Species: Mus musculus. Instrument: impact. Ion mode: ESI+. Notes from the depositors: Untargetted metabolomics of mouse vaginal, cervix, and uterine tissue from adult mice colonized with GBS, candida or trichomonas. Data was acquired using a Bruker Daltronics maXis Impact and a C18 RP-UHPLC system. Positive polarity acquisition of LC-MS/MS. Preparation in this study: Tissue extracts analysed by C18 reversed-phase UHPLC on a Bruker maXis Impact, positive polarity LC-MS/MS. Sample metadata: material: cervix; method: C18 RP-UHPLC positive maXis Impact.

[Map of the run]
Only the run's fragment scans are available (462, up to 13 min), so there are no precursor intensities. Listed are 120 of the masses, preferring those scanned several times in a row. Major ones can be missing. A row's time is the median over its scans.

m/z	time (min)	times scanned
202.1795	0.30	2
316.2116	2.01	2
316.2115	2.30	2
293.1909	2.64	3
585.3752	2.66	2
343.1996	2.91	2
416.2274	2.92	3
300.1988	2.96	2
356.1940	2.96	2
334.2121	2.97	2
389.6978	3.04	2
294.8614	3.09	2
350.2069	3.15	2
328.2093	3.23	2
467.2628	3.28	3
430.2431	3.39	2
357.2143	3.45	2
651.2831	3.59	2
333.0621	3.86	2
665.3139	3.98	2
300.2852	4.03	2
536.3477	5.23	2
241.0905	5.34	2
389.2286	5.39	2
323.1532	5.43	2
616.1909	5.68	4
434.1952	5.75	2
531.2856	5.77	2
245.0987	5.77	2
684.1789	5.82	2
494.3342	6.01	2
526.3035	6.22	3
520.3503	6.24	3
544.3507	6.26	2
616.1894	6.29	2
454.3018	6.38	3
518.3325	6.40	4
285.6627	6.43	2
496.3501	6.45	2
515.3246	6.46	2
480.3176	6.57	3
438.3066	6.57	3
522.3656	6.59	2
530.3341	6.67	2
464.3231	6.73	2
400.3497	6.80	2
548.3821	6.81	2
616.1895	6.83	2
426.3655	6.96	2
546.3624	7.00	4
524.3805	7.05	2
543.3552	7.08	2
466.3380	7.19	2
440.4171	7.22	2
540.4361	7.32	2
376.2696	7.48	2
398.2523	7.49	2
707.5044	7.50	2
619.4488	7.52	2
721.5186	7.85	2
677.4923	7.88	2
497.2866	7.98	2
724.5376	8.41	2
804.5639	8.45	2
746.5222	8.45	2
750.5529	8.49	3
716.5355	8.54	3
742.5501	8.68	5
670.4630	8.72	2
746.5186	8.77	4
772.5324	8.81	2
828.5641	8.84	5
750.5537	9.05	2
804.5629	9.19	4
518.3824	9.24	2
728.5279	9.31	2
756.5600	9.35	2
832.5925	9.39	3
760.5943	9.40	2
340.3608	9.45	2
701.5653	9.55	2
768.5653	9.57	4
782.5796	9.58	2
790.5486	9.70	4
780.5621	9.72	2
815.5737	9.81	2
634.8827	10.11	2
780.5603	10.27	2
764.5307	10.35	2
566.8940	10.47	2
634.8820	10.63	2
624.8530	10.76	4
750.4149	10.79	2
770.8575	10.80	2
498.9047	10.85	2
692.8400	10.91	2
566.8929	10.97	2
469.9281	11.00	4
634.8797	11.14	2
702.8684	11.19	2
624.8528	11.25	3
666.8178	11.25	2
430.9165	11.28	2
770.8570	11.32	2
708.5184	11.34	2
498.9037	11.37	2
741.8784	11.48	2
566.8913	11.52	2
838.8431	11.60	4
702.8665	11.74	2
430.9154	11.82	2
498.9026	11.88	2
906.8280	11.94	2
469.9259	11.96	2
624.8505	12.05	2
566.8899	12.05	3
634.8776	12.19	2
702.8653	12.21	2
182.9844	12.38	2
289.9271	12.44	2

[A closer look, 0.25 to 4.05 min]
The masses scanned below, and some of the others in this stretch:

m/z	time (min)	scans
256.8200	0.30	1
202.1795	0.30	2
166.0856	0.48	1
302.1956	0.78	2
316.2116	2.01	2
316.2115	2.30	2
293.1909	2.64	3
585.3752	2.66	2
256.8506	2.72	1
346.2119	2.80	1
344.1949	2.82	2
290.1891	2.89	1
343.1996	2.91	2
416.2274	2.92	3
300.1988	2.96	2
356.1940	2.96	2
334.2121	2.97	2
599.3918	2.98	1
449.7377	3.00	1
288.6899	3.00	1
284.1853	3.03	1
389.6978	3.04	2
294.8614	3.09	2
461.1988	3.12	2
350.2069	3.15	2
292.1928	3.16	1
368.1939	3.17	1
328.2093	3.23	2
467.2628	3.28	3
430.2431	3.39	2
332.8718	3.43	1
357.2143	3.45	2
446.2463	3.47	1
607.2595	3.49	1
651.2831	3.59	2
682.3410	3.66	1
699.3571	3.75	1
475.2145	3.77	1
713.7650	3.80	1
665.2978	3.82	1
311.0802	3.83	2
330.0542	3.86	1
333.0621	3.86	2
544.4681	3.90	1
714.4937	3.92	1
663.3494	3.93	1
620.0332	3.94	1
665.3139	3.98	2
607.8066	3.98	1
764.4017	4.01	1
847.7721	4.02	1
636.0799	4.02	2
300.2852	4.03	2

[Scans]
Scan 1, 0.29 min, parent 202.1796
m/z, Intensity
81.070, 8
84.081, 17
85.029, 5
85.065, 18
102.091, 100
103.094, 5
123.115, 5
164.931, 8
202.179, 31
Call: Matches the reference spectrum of 4-Hydroxy-1-(2-hydroxyethyl)-2,2,6,6-tetramethylpiperidine. Formula C11H23NO2, ion [M+H]+, structure CC1(C)CC(O)CC(C)(C)N1CCO.
Annotated peaks:
- 81.070 C6H9+
- 84.081 C5H10N+ tetrahydropyridinium (piperidine type)
- 85.065 C5H9O+ (loss of C6H15NO)
- 102.091 C5H12NO+ (loss of C6H12O)
- 202.179 C11H24NO2+ (precursor)

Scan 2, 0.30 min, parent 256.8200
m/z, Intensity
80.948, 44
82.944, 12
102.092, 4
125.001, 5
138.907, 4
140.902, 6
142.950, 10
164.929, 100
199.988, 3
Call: Reads as inorganic or metal-containing ion. Confidence 0.80.

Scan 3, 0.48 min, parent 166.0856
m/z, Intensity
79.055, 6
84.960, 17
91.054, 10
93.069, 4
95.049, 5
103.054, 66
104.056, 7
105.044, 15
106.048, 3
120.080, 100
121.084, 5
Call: Putatively Phenylalanine (C9H11NO2, [M+H]+): c1ccccc1CC(N)C(=O)O. Belongs to Carboxylic acids and derivatives.
Annotated peaks:
- 79.055 C6H7+ (piece *c1ccccc1)
- 91.054 C7H7+ benzyl/tropylium
- 93.069 C7H9+ (piece *Cc1ccccc1)
- 95.049 C6H7O+ (loss of C3H5NO)
- 103.054 C8H7+ (loss of CH5NO2)
- 120.080 C8H10N+ phenylalanine immonium

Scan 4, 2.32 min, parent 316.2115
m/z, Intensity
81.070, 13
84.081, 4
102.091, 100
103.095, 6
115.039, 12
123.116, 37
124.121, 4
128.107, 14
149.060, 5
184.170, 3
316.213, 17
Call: Likely formula C16H29NO5 ([M+H]+, ion C16H30NO5+). Confidence 0.91. Class: Fatty Acyls.
Candidates for C16H29NO5 [M+H]+, with the chance of each:
- COC(=O)CCC(=O)OCCN1C(C)(C)CC(O)CC1(C)C, p=0.11
- CC1(C)CC(OC(=O)CCCC(=O)O)CC(C)(C)N1CCO (in silico), p=0.03
- COC(=O)CCC(=O)OC1CC(C)(C)N(CCO)C(C)(C)C1 (in silico), p=0.03
- other, p=0.83
Annotated peaks:
- 81.070 C6H9+
- 84.081 C5H10N+
- 102.091 C5H12NO+
- 115.039 C5H7O3+
- 123.116 C9H15+ (loss of C7H15NO5)
- 128.107 C7H14NO+ (loss of C9H16O4)
- 149.060 C9H9O2+
- 316.213 C16H30NO5+ (precursor)

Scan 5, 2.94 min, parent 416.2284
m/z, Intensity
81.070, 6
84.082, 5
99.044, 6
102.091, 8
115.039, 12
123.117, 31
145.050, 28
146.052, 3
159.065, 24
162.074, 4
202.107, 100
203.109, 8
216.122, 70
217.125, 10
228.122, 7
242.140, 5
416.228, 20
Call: Likely formula C20H33NO8 ([M+H]+, ion C20H34NO8+). Confidence 0.95.
Annotated peaks:
- 81.070 C6H9+
- 84.082 C5H10N+
- 99.044 C5H7O2+
- 102.091 C5H12NO+
- 115.039 C5H7O3+
- 123.117 C9H15+
- 145.050 C6H9O4+
- 159.065 C7H11O4+
- 202.107 C9H16NO4+
- 216.122 C10H18NO4+
- 228.122 C11H18NO4+ (loss of C9H16O4)
- 242.140 C12H20NO4+ (loss of C8H14O4)
- 416.228 C20H34NO8+ (precursor)

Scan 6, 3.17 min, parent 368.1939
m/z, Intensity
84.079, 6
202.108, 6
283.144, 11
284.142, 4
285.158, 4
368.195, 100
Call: Best ion formula, uncertain: C19H27N3NaO3+. Confidence 0.64.
Annotated peaks:
- 202.108 C10H15N2NaO+•
- 283.144 C17H19N2O2+
- 285.158 C15H22N2NaO2+ (loss of C4H5NO)
- 368.195 C19H27N3NaO3+ (precursor)

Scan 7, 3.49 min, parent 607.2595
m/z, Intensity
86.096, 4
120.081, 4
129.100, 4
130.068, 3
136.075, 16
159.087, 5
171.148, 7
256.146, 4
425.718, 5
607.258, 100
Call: Fragments with one fitting formula: 120.081 C8H10N+, 86.096 C5H12N+.

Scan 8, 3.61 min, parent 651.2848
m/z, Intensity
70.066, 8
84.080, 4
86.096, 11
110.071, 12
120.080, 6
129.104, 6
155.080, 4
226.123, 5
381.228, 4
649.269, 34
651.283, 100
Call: Fragments with one fitting formula: 86.096 C5H12N+, 84.080 C5H10N+, 70.066 C4H8N+. Tentative formulas, best first: C40H40N2NaO5+, score 0.20.

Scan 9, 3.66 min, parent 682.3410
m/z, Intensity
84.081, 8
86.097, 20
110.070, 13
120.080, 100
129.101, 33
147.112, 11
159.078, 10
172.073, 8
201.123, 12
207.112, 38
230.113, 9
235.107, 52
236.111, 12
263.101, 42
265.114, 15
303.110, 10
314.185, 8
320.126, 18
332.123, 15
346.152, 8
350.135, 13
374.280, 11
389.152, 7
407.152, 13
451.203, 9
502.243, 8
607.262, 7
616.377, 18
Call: Fragments with one fitting formula: 147.112 C6H15N2O2+, 120.080 C8H10N+, 86.097 C5H12N+, 84.081 C5H10N+.

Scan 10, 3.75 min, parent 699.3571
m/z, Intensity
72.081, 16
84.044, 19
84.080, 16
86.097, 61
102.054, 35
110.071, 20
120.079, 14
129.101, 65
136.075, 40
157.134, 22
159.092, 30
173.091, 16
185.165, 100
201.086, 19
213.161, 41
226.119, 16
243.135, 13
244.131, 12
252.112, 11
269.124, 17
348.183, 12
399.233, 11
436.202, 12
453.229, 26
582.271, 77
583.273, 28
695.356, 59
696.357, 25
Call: Fragments with one fitting formula: 159.092 C10H11N2+, 102.054 C4H8NO2+, 86.097 C5H12N+, 84.080 C5H10N+, 84.044 C4H6NO+, 72.081 C4H10N+.

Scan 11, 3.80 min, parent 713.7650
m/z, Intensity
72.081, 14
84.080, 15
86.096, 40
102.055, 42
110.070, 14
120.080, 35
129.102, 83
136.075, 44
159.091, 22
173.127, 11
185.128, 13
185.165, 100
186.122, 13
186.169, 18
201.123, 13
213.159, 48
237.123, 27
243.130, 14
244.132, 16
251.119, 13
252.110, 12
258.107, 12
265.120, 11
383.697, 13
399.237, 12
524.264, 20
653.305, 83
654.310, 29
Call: Fragments with one fitting formula: 102.055 C4H8NO2+, 86.096 C5H12N+, 84.080 C5H10N+, 72.081 C4H10N+.

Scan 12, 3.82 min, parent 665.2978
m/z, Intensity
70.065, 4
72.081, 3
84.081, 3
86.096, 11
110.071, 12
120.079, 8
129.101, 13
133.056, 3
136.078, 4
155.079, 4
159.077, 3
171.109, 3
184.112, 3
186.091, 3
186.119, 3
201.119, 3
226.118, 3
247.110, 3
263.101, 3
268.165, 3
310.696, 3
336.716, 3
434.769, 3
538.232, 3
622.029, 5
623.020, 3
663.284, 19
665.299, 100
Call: Fragments with one fitting formula: 86.096 C5H12N+, 84.081 C5H10N+, 72.081 C4H10N+, 70.065 C4H8N+.

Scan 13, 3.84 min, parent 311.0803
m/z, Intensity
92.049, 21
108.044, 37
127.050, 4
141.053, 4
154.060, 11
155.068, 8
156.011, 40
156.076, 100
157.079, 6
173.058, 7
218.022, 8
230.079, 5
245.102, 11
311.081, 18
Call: Ion formula C12H15N4O4S+; adduct and structure open. Confidence 1.00. Class: Benzene and substituted derivatives.
Annotated peaks:
- 92.049 C6H6N+
- 108.044 C6H6NO+
- 154.060 C6H8N3O2+ (loss of C6H7NO2S)
- 156.011 C6H6NO2S+ (loss of C6H9N3O2)
- 156.076 C6H10N3O2+ (loss of C6H5NO2S)
- 218.022 C6H8N3O4S+ (loss of C6H7N)
- 245.102 C12H13N4O2+ (loss of H2O2S)
- 311.081 C12H15N4O4S+ (precursor)

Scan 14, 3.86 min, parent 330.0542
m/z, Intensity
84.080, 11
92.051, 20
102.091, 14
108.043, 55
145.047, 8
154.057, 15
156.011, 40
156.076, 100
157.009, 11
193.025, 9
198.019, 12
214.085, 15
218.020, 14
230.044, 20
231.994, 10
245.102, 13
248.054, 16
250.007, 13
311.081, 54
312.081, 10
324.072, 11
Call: Fragments with one fitting formula: 92.051 C6H6N+, 84.080 C5H10N+.

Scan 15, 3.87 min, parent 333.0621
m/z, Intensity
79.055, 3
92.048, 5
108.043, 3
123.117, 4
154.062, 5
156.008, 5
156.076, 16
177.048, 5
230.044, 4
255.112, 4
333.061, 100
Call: [M+Na]+ of C12H14N4O4S; probably Sulfadimethoxine, COc1cc(NS(=O)(=O)c2ccc(N)cc2)nc(OC)n1 or a near isomer. Confidence 0.72. Class: Benzene and substituted derivatives.
Candidates for C12H14N4O4S [M+Na]+, with the chance of each:
- Sulfadimethoxine, COc1cc(NS(=O)(=O)c2ccc(N)cc2)nc(OC)n1, p=0.34
- sulphamoprine, COc1cc(OC)nc(NS(=O)(=O)c2ccc(N)cc2)n1, p=0.04
- other, p=0.62
Annotated peaks:
- 79.055 C6H7+
- 92.048 C4H7NNa+
- 108.043 C4H7NNaO+
- 154.062 C6H8N3O2+ (loss of C6H6NNaO2S)
- 156.076 C6H10N3O2+ (loss of C6H4NNaO2S)
- 177.048 C9H9N2S+ (loss of C3H5N2NaO4)
- 333.061 C12H14N4NaO4S+ (precursor)

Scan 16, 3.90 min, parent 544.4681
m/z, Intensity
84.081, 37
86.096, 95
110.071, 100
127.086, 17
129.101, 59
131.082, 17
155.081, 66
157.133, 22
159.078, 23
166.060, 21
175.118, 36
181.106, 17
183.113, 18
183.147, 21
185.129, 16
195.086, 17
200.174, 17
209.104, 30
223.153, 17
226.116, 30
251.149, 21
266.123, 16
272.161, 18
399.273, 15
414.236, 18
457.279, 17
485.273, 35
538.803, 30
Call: Fragments with one fitting formula: 131.082 C5H11N2O2+, 86.096 C5H12N+, 84.081 C5H10N+.

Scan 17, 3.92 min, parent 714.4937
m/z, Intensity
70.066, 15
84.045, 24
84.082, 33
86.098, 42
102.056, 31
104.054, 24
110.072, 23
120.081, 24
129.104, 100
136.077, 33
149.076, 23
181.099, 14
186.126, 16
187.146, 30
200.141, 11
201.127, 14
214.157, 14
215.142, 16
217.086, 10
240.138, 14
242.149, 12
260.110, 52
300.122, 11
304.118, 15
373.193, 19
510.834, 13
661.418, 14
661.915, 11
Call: Fragments with one fitting formula: 120.081 C8H10N+, 102.056 C4H8NO2+, 84.082 C5H10N+, 84.045 C4H6NO+, 70.066 C4H8N+.

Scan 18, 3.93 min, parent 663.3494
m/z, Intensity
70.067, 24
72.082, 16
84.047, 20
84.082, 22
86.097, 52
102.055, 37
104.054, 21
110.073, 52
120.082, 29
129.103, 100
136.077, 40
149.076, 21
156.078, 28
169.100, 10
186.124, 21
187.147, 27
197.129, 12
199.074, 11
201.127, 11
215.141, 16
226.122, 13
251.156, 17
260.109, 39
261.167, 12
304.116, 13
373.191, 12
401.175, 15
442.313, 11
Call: Fragments with one fitting formula: 136.077 C8H10NO+, 129.103 C6H13N2O+, 102.055 C4H8NO2+, 86.097 C5H12N+, 84.082 C5H10N+.

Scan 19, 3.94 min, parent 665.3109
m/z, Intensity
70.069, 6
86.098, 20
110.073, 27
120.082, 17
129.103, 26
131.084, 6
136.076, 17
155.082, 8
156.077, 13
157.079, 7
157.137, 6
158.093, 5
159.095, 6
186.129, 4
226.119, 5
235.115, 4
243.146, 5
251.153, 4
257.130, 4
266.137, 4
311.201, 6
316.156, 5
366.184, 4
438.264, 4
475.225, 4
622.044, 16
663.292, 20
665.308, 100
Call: Fragments with one fitting formula: 129.103 C6H13N2O+, 120.082 C8H10N+.

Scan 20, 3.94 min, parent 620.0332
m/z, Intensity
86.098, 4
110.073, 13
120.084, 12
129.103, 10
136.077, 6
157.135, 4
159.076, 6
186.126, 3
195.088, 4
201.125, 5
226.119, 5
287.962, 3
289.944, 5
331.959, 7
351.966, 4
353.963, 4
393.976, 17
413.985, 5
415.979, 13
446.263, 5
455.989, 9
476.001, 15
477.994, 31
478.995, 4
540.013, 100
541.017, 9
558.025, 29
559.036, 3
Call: Reads as inorganic or metal-containing ion. Confidence 0.80.

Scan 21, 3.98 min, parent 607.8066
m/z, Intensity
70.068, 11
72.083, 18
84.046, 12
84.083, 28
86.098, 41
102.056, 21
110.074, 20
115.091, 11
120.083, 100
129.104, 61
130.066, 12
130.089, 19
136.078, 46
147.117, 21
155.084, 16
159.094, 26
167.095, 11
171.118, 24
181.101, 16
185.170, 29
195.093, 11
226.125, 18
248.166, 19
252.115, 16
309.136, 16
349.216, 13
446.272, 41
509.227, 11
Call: Fragments with one fitting formula: 171.118 C13H15+, 147.117 C11H15+, 130.066 C9H8N+.

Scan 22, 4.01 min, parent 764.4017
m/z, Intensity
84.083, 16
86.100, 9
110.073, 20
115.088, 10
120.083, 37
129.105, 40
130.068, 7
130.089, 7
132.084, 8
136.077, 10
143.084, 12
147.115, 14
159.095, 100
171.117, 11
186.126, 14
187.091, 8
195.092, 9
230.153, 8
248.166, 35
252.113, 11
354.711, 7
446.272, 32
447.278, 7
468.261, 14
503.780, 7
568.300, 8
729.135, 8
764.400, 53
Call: Fragments with one fitting formula: 171.117 C13H15+.

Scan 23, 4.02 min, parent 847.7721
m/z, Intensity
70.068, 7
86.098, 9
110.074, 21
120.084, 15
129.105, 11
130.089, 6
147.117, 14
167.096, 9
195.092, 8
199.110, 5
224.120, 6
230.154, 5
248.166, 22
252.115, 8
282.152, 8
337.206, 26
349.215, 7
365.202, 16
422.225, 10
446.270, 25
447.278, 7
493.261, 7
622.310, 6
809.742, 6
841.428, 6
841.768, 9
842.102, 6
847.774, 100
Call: Fragments with one fitting formula: 147.117 C11H15+.

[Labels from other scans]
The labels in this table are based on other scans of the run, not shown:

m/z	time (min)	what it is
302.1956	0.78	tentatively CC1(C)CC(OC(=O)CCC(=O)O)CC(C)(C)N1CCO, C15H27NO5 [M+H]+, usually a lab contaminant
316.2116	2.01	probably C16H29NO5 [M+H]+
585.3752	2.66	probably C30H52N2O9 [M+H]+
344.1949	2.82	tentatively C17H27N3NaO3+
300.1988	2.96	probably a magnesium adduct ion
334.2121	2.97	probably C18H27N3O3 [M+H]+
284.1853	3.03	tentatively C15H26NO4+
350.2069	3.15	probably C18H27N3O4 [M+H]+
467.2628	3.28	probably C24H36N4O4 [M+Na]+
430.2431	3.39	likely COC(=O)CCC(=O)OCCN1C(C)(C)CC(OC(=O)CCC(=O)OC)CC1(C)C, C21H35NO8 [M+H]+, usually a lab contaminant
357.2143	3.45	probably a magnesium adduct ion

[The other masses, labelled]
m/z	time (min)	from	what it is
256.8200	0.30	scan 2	probably an inorganic or metal-containing ion
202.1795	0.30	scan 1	putatively 4-Hydroxy-1-(2-hydroxyethyl)-2,2,6,6-tetramethylpiperidine, C11H23NO2 [M+H]+, usually a lab contaminant
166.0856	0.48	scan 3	putatively Phenylalanine, C9H11NO2 [M+H]+
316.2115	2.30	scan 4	probably C16H29NO5 [M+H]+
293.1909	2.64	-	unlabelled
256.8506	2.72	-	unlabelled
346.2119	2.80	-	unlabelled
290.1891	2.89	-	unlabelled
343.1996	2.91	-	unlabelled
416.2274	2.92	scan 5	probably C20H33NO8 [M+H]+
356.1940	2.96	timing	probably [M+Na]+ of the molecule that gives 334.2121 (C18H27N3O3)
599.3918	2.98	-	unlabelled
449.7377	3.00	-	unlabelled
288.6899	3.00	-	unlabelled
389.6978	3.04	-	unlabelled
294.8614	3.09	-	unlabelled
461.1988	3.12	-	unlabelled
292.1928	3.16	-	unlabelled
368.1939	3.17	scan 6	tentatively C19H27N3NaO3+
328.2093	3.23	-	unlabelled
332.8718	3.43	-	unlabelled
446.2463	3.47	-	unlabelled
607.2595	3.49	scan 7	unlabelled
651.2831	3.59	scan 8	unlabelled
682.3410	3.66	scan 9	unlabelled
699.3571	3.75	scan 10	unlabelled
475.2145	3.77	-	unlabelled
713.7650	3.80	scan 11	unlabelled
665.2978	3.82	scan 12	unlabelled
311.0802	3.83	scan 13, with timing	probably [M+H]+ of the molecule that gives 333.0621 (likely Sulfadimethoxine or an isomer), often an added standard
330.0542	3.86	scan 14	unlabelled
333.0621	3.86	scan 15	likely Sulfadimethoxine or an isomer, C12H14N4O4S [M+Na]+, often an added standard
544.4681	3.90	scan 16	unlabelled
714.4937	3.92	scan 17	unlabelled
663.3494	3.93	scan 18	unlabelled
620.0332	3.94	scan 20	probably an inorganic or metal-containing ion
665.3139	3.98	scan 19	unlabelled
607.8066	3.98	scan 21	unlabelled
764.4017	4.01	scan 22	unlabelled
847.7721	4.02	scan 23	unlabelled
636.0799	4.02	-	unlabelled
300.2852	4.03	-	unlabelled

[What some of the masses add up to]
- At 2.97 min, 2 masses probably come from one molecule, C18H27N3O3: 334.2121 [M+H]+ and 356.1940 [M+Na]+.
- At 3.86 min, 2 masses probably come from one molecule, likely Sulfadimethoxine or an isomer (C12H14N4O4S), often an added standard: 333.0621 [M+Na]+ and 311.0802 [M+H]+.